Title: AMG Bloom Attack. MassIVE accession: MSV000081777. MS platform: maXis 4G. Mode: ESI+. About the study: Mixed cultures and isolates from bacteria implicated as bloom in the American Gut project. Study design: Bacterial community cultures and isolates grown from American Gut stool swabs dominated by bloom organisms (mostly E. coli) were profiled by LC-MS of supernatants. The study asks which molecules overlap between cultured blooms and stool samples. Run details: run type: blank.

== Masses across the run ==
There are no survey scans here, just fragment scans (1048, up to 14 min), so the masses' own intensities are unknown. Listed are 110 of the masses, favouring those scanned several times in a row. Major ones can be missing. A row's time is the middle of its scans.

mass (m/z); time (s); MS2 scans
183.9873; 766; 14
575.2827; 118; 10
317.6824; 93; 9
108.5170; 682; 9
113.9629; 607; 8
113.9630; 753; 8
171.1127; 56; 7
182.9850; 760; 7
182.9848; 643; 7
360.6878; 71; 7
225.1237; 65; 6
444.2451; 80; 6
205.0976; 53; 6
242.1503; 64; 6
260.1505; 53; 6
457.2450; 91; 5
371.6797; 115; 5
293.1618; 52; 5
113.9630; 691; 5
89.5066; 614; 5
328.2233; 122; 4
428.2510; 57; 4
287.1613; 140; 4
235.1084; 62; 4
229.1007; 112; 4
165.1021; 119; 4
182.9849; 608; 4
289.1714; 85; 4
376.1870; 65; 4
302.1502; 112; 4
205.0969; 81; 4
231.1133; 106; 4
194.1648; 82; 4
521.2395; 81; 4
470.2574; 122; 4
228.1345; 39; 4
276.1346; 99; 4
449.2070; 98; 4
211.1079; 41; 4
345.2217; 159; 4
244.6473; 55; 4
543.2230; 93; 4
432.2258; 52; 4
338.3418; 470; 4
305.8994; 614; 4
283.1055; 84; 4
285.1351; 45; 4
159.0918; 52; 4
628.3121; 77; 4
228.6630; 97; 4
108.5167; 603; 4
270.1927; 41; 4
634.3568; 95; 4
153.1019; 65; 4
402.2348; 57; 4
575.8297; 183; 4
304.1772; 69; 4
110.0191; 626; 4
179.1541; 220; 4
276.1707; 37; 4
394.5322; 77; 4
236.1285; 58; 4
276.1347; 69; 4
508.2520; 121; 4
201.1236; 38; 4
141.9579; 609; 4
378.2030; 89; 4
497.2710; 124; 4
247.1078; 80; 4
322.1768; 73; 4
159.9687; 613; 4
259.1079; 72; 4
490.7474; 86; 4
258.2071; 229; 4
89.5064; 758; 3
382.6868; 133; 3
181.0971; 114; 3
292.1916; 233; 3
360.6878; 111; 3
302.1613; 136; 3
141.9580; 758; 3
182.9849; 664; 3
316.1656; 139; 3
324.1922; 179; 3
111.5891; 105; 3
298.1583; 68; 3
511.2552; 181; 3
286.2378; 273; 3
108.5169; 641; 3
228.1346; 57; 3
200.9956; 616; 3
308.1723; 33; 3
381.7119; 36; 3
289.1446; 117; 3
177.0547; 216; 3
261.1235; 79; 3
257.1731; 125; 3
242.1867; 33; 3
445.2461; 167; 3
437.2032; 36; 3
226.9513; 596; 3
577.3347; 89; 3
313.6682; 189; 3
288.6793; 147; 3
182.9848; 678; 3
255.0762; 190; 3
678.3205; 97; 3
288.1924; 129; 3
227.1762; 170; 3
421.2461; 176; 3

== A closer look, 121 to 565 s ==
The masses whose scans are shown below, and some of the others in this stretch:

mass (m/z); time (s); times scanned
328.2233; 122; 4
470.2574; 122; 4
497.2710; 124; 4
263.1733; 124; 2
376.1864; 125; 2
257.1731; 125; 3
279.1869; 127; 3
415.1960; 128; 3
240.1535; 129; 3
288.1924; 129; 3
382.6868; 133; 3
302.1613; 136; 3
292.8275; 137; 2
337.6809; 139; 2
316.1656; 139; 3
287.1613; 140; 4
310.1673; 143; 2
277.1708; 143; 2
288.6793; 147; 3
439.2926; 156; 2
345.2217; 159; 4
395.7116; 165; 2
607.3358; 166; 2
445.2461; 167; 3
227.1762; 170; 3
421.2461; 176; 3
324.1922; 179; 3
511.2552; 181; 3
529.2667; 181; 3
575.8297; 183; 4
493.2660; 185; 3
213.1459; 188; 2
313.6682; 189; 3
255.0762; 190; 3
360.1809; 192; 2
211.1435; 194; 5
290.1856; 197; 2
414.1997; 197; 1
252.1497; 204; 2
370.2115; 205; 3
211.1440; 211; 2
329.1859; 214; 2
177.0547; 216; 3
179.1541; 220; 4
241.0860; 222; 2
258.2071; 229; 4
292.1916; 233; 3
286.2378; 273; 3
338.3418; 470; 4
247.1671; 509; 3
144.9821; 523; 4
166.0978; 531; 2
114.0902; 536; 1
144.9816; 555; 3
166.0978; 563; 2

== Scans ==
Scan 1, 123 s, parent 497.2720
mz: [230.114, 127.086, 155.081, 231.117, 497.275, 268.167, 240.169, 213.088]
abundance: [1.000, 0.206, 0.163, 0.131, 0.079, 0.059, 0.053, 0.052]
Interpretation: [M+H]+ of C22H36N6O7; a weak lead is CCC(C)C(NC(=O)C1CCCN1C(=O)CN)C(=O)N1CCCC1C(=O)NC(CC(N)=O)C(=O)O or something close to it. Estimated probability 0.52. Likely class: Polypeptides.
Assigned peaks: 497.275 = C22H37N6O7+ precursor | 240.169 = C12H22N3O2+ | 230.114 = C9H16N3O4+ | 155.081 = C7H11N2O2+ | 127.086 = C6H11N2O+

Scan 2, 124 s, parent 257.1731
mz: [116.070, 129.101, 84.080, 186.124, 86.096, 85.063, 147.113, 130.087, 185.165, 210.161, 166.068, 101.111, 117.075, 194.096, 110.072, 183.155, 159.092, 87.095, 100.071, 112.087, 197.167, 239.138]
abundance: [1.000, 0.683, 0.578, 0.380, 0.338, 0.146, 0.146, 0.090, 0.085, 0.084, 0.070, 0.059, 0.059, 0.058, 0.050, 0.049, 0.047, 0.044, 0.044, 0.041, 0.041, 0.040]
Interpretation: By mass alone: 86.096 C5H12N+, 84.080 C5H10N+.

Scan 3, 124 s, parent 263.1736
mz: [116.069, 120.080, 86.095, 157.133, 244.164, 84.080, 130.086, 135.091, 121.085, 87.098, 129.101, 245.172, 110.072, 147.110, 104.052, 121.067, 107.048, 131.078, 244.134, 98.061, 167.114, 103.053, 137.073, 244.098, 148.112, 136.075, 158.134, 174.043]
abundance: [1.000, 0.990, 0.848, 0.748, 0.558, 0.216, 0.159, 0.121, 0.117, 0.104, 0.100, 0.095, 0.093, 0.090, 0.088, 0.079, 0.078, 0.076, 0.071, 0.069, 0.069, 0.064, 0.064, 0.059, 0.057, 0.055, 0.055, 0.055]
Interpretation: C15H23N2O2+; most likely C15H22N2O2 as [M+H]+. No structure assigned. This scan alone may not settle the call. Estimated probability 0.81.
Assigned peaks: 157.133 = C8H17N2O+ | 148.112 = C10H14N+ | 136.075 = C8H10NO+ | 135.091 = C8H11N2+ | 130.086 = C6H12NO2+ | 129.101 = C6H13N2O+ | 120.080 = C8H10N+ | 116.069 = C5H10NO2+ | 107.048 = C7H7O+ | 103.053 = C8H7+ | 98.061 = C5H8NO+ | 86.095 = C5H12N+ | 84.080 = C5H10N+

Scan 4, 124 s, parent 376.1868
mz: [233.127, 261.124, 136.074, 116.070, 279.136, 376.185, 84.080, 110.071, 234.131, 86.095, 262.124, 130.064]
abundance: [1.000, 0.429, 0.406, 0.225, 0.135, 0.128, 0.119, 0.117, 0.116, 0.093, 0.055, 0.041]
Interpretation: [M+H]+ of C19H25N3O5; probably Pro-Tyr-Pro, O=C(NC(Cc1ccc(O)cc1)C(=O)N1CCCC1C(=O)O)C1CCCN1 or a near isomer. Estimated probability 0.71.
Assigned peaks: 376.185 = C19H26N3O5+ precursor | 261.124 = C14H17N2O3+ | 233.127 = C13H17N2O2+ | 136.074 = C8H10NO+ | 130.064 = C9H8N+ | 116.070 = C5H10NO2+ | 110.071 = C5H8N3+ | 86.095 = C5H12N+ | 84.080 = C5H10N+

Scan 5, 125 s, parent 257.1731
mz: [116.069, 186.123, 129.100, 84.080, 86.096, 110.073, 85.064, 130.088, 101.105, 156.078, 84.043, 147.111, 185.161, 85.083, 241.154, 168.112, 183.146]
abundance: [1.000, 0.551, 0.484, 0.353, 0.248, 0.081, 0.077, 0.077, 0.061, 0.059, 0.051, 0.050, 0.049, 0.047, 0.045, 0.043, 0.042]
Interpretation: By mass alone: 86.096 C5H12N+, 84.080 C5H10N+.

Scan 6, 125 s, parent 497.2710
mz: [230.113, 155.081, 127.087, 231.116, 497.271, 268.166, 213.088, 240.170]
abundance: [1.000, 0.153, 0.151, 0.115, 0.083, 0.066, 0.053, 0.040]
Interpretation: [M+H]+ of C22H36N6O7; a weak lead is CCC(C)C(NC(=O)C1CCCN1C(=O)CN)C(=O)N1CCCC1C(=O)NC(CC(N)=O)C(=O)O or something close to it. Estimated probability 0.52. Likely class: Polypeptides.
Assigned peaks: 497.271 = C22H37N6O7+ precursor | 268.166 = C13H22N3O3+ | 240.170 = C12H22N3O2+ | 230.113 = C9H16N3O4+ | 155.081 = C7H11N2O2+ | 127.087 = C6H11N2O+

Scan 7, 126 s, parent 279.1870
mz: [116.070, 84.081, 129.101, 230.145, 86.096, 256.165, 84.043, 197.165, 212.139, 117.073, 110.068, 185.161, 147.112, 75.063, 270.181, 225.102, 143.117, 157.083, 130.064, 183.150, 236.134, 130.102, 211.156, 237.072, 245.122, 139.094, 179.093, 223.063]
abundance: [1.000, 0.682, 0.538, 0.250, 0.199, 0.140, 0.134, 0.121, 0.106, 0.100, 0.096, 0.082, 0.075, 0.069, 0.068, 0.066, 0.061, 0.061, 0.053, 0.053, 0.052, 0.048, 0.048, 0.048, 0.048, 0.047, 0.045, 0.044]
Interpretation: By mass alone: 86.096 C5H12N+, 84.081 C5H10N+.

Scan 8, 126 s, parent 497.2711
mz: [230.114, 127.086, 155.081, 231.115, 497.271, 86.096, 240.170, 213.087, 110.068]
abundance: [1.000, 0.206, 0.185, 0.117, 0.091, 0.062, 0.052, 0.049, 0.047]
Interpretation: [M+H]+ of C22H36N6O7; a weak lead is CCC(C)C(NC(=O)C1CCCN1C(=O)CN)C(=O)N1CCCC1C(=O)NC(CC(N)=O)C(=O)O or something close to it. Estimated probability 0.52. Likely class: Polypeptides.
Assigned peaks: 240.170 = C12H22N3O2+ | 230.114 = C9H16N3O4+ | 155.081 = C7H11N2O2+ | 127.086 = C6H11N2O+ | 86.096 = C5H12N+

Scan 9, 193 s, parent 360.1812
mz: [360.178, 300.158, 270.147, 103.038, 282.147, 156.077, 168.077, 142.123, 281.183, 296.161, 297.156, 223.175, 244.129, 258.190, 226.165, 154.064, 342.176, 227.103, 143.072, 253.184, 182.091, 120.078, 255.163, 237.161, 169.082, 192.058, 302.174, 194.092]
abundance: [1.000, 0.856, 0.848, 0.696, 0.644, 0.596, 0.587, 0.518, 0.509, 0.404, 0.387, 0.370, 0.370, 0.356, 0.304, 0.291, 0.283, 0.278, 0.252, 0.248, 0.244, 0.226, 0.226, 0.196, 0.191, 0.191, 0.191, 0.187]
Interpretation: Tentative composition C20H26NO5+. This scan alone may not settle the call. Estimated probability 0.80.
Assigned peaks: 360.178 = C20H26NO5+ precursor | 302.174 = C18H24NO3+ loss of C2H2O2 | 300.158 = C18H22NO3+ loss of C2H4O2 | 282.147 = C18H20NO2+ loss of C2H6O3 | 270.147 = C17H20NO2+ loss of C3H6O3 | 237.161 = C18H21+ | 154.064 = C11H8N+ | 142.123 = C8H16NO+ | 103.038 = C4H7O3+

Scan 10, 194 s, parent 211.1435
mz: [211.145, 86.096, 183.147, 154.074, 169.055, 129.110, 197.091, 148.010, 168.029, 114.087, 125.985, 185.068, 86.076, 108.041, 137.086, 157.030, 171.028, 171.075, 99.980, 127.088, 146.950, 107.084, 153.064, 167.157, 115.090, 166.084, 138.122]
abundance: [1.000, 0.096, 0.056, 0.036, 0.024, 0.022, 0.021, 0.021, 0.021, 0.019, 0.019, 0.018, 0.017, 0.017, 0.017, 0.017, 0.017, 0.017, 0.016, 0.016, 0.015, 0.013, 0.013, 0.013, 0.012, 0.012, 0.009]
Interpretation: Tentative composition C11H19N2O2+.

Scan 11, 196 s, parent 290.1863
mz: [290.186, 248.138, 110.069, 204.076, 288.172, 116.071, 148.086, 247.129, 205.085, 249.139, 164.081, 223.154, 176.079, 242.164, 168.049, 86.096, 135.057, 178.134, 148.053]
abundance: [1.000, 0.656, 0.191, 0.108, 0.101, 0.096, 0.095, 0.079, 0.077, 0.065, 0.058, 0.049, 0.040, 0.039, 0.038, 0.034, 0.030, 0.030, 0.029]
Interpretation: Tentative composition C16H24N3O2+. This scan alone may not settle the call. Estimated probability 0.72.
Assigned peaks: 290.186 = C16H24N3O2+ precursor | 248.138 = C13H18N3O2+ loss of C3H6 | 242.164 = C15H20N3+ loss of CH4O2 | 204.076 = C10H10N3O2+ loss of C6H14 | 178.134 = C10H16N3+ | 164.081 = C8H10N3O+ | 148.086 = C8H10N3+ | 116.071 = C5H10NO2+ | 110.069 = C5H8N3+ | 86.096 = C5H12N+

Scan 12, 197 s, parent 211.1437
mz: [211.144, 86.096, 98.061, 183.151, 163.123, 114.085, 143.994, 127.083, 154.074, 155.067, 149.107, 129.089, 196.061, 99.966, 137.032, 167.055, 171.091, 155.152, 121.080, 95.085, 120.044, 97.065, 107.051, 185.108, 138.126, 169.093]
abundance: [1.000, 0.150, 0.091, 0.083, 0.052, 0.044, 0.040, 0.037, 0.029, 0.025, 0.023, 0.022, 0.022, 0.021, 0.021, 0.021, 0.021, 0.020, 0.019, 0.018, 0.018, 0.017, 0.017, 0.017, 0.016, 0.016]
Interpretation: Tentative composition C11H19N2O2+.

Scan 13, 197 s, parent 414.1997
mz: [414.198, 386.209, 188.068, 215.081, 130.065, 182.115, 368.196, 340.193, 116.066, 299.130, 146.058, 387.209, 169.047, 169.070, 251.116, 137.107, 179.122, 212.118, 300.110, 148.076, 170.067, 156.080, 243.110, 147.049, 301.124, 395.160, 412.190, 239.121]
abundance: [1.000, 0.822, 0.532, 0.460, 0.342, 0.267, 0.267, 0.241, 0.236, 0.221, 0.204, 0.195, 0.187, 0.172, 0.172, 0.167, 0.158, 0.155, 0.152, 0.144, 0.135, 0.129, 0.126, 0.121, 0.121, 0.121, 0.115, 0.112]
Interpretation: Tentative composition C22H28N3O5+. This scan alone may not settle the call. Estimated probability 0.81.
Assigned peaks: 414.198 = C22H28N3O5+ precursor | 386.209 = C21H28N3O4+ loss of CO | 368.196 = C21H26N3O3+ loss of CH2O2 | 340.193 = C21H26NO3+ loss of CH2N2O2 | 301.124 = C21H17O2+ | 251.116 = C16H15N2O+ | 215.081 = C12H11N2O2+ | 212.118 = C13H14N3+ | 182.115 = C5H16N3O4+ | 156.080 = C11H10N+ | 148.076 = C9H10NO+ | 146.058 = C9H8NO+ | 137.107 = C8H13N2+ | 130.065 = C9H8N+

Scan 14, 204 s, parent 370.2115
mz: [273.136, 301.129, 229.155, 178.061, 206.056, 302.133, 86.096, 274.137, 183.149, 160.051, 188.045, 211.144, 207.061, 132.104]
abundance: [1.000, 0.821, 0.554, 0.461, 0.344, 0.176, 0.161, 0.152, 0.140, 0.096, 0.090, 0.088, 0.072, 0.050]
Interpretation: Tentative composition C21H28N3O3+. This ion alone may not settle the call. Estimated probability 0.61.
Assigned peaks: 273.136 = C19H17N2+ | 229.155 = C11H21N2O3+ | 211.144 = C11H19N2O2+ | 206.056 = C9H8N3O3+ | 188.045 = C9H6N3O2+ | 183.149 = C10H19N2O+ | 178.061 = C8H8N3O2+ | 160.051 = C8H6N3O+ | 86.096 = C5H12N+

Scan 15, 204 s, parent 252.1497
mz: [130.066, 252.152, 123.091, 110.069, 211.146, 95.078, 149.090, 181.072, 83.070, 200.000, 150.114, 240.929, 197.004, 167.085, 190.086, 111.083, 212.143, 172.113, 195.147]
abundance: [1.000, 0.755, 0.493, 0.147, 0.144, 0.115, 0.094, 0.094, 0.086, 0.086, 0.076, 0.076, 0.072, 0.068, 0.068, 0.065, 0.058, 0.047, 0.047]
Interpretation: By mass alone: 130.066 C9H8N+. Candidate ion formulas, none certain: C16H18N3+ 0.42.

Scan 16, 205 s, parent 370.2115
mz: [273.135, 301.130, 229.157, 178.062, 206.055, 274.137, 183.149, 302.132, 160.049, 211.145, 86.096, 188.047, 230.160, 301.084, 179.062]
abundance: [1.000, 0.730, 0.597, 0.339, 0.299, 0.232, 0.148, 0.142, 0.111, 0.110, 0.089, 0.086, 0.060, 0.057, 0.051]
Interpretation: Tentative composition C21H28N3O3+. This ion alone may not settle the call. Estimated probability 0.63.
Assigned peaks: 211.145 = C11H19N2O2+ | 206.055 = C9H8N3O3+ | 183.149 = C10H19N2O+ | 160.049 = C8H6N3O+ | 86.096 = C5H12N+

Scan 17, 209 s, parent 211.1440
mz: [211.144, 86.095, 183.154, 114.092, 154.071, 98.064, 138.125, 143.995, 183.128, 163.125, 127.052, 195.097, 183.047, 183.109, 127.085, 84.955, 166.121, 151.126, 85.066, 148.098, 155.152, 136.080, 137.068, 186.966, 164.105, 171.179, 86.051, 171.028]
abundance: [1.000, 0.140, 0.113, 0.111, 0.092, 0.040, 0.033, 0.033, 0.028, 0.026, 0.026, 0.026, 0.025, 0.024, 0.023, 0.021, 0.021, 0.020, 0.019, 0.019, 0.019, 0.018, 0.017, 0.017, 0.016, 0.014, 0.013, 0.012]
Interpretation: [M+H]+ of C11H18N2O2; a weak lead is Cyclo(proline-leucine), CC(C)CC1NC(=O)C2CCCN2C1=O or something close to it.

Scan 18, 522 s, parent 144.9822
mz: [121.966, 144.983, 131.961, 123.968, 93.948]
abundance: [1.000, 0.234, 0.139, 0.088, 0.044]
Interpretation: Reads as inorganic or metal-containing ion. Estimated probability 0.80.

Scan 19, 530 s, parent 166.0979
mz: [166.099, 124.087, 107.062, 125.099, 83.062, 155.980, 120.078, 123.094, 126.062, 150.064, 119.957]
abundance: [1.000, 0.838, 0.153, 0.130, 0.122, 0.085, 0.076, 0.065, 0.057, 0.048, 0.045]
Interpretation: C8H12N3O+; most likely C8H11N3O as [M+H]+. No structure assigned. This scan alone may not settle the call. Estimated probability 0.89.
Assigned peaks: 166.099 = C8H12N3O+ precursor | 124.087 = C6H10N3+ loss of C2H2O | 107.062 = C6H7N2+ loss of C2H5NO | 83.062 = C4H7N2+ loss of C4H5NO

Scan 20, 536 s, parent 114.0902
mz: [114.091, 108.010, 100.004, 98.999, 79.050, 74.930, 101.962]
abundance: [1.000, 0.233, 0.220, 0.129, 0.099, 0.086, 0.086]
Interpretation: Tentative composition C6H12NO+.

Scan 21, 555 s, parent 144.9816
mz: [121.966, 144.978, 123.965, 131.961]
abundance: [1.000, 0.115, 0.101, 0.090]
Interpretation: Reads as inorganic or metal-containing ion. Estimated probability 0.80.

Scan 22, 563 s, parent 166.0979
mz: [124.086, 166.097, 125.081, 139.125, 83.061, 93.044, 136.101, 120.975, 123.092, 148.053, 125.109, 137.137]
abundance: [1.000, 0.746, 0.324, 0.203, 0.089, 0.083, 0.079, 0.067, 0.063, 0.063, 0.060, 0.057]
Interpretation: C8H12N3O+; most likely C8H11N3O as [M+H]+. No structure assigned. This scan alone may not settle the call. Estimated probability 0.92.
Assigned peaks: 166.097 = C8H12N3O+ precursor | 124.086 = C6H10N3+ loss of C2H2O | 123.092 = C7H11N2+ loss of HNCO | 93.044 = C5H5N2+ loss of C3H7NO | 83.061 = C4H7N2+ loss of C4H5NO

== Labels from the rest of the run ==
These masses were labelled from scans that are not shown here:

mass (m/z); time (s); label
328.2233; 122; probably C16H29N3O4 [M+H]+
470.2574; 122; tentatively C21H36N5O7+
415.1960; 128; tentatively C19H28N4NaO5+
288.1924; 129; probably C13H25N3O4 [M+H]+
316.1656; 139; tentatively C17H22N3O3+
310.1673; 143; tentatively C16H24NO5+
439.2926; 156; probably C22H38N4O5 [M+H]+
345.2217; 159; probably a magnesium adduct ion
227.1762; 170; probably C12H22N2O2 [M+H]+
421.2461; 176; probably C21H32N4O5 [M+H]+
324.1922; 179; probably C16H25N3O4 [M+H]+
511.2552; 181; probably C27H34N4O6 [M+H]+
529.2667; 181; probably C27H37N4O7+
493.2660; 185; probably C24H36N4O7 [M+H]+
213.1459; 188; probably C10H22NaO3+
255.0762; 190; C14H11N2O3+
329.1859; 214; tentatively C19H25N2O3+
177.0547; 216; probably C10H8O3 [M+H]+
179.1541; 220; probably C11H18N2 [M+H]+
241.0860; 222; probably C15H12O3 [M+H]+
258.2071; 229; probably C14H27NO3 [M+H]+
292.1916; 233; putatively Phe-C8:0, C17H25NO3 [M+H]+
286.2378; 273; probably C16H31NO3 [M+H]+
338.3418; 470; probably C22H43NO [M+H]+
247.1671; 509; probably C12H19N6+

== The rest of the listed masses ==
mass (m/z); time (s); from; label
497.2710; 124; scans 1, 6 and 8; tentatively CCC(C)C(NC(=O)C1CCCN1C(=O)CN)C(=O)N1CCCC1C(=O)NC(CC(N)=O)C(=O)O or an isomer, C22H36N6O7 [M+H]+
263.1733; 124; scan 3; probably C15H22N2O2 [M+H]+
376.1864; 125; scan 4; likely Pro-Tyr-Pro or an isomer, C19H25N3O5 [M+H]+
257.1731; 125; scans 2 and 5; unknown
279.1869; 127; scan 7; unknown
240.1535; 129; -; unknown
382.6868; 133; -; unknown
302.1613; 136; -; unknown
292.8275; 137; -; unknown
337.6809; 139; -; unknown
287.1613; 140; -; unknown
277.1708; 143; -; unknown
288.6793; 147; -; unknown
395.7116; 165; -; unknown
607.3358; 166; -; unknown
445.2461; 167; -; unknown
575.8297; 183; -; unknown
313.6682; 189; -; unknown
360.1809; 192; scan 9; tentatively C20H26NO5+
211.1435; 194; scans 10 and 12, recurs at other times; tentatively C11H19N2O2+ (perhaps background, or a peak's tail)
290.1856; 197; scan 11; tentatively C16H24N3O2+
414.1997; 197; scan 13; tentatively C22H28N3O5+
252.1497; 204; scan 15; unknown
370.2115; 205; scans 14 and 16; tentatively C21H28N3O3+
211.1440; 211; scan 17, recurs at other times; tentatively Cyclo(proline-leucine) or an isomer, C11H18N2O2 [M+H]+ (perhaps background, or a peak's tail)
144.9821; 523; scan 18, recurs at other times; probably an inorganic or metal-containing ion (perhaps background, or a peak's tail)
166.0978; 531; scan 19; probably C8H11N3O [M+H]+
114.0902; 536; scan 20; tentatively C6H12NO+
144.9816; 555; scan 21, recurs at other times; probably an inorganic or metal-containing ion (perhaps background, or a peak's tail)
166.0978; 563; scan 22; probably C8H11N3O [M+H]+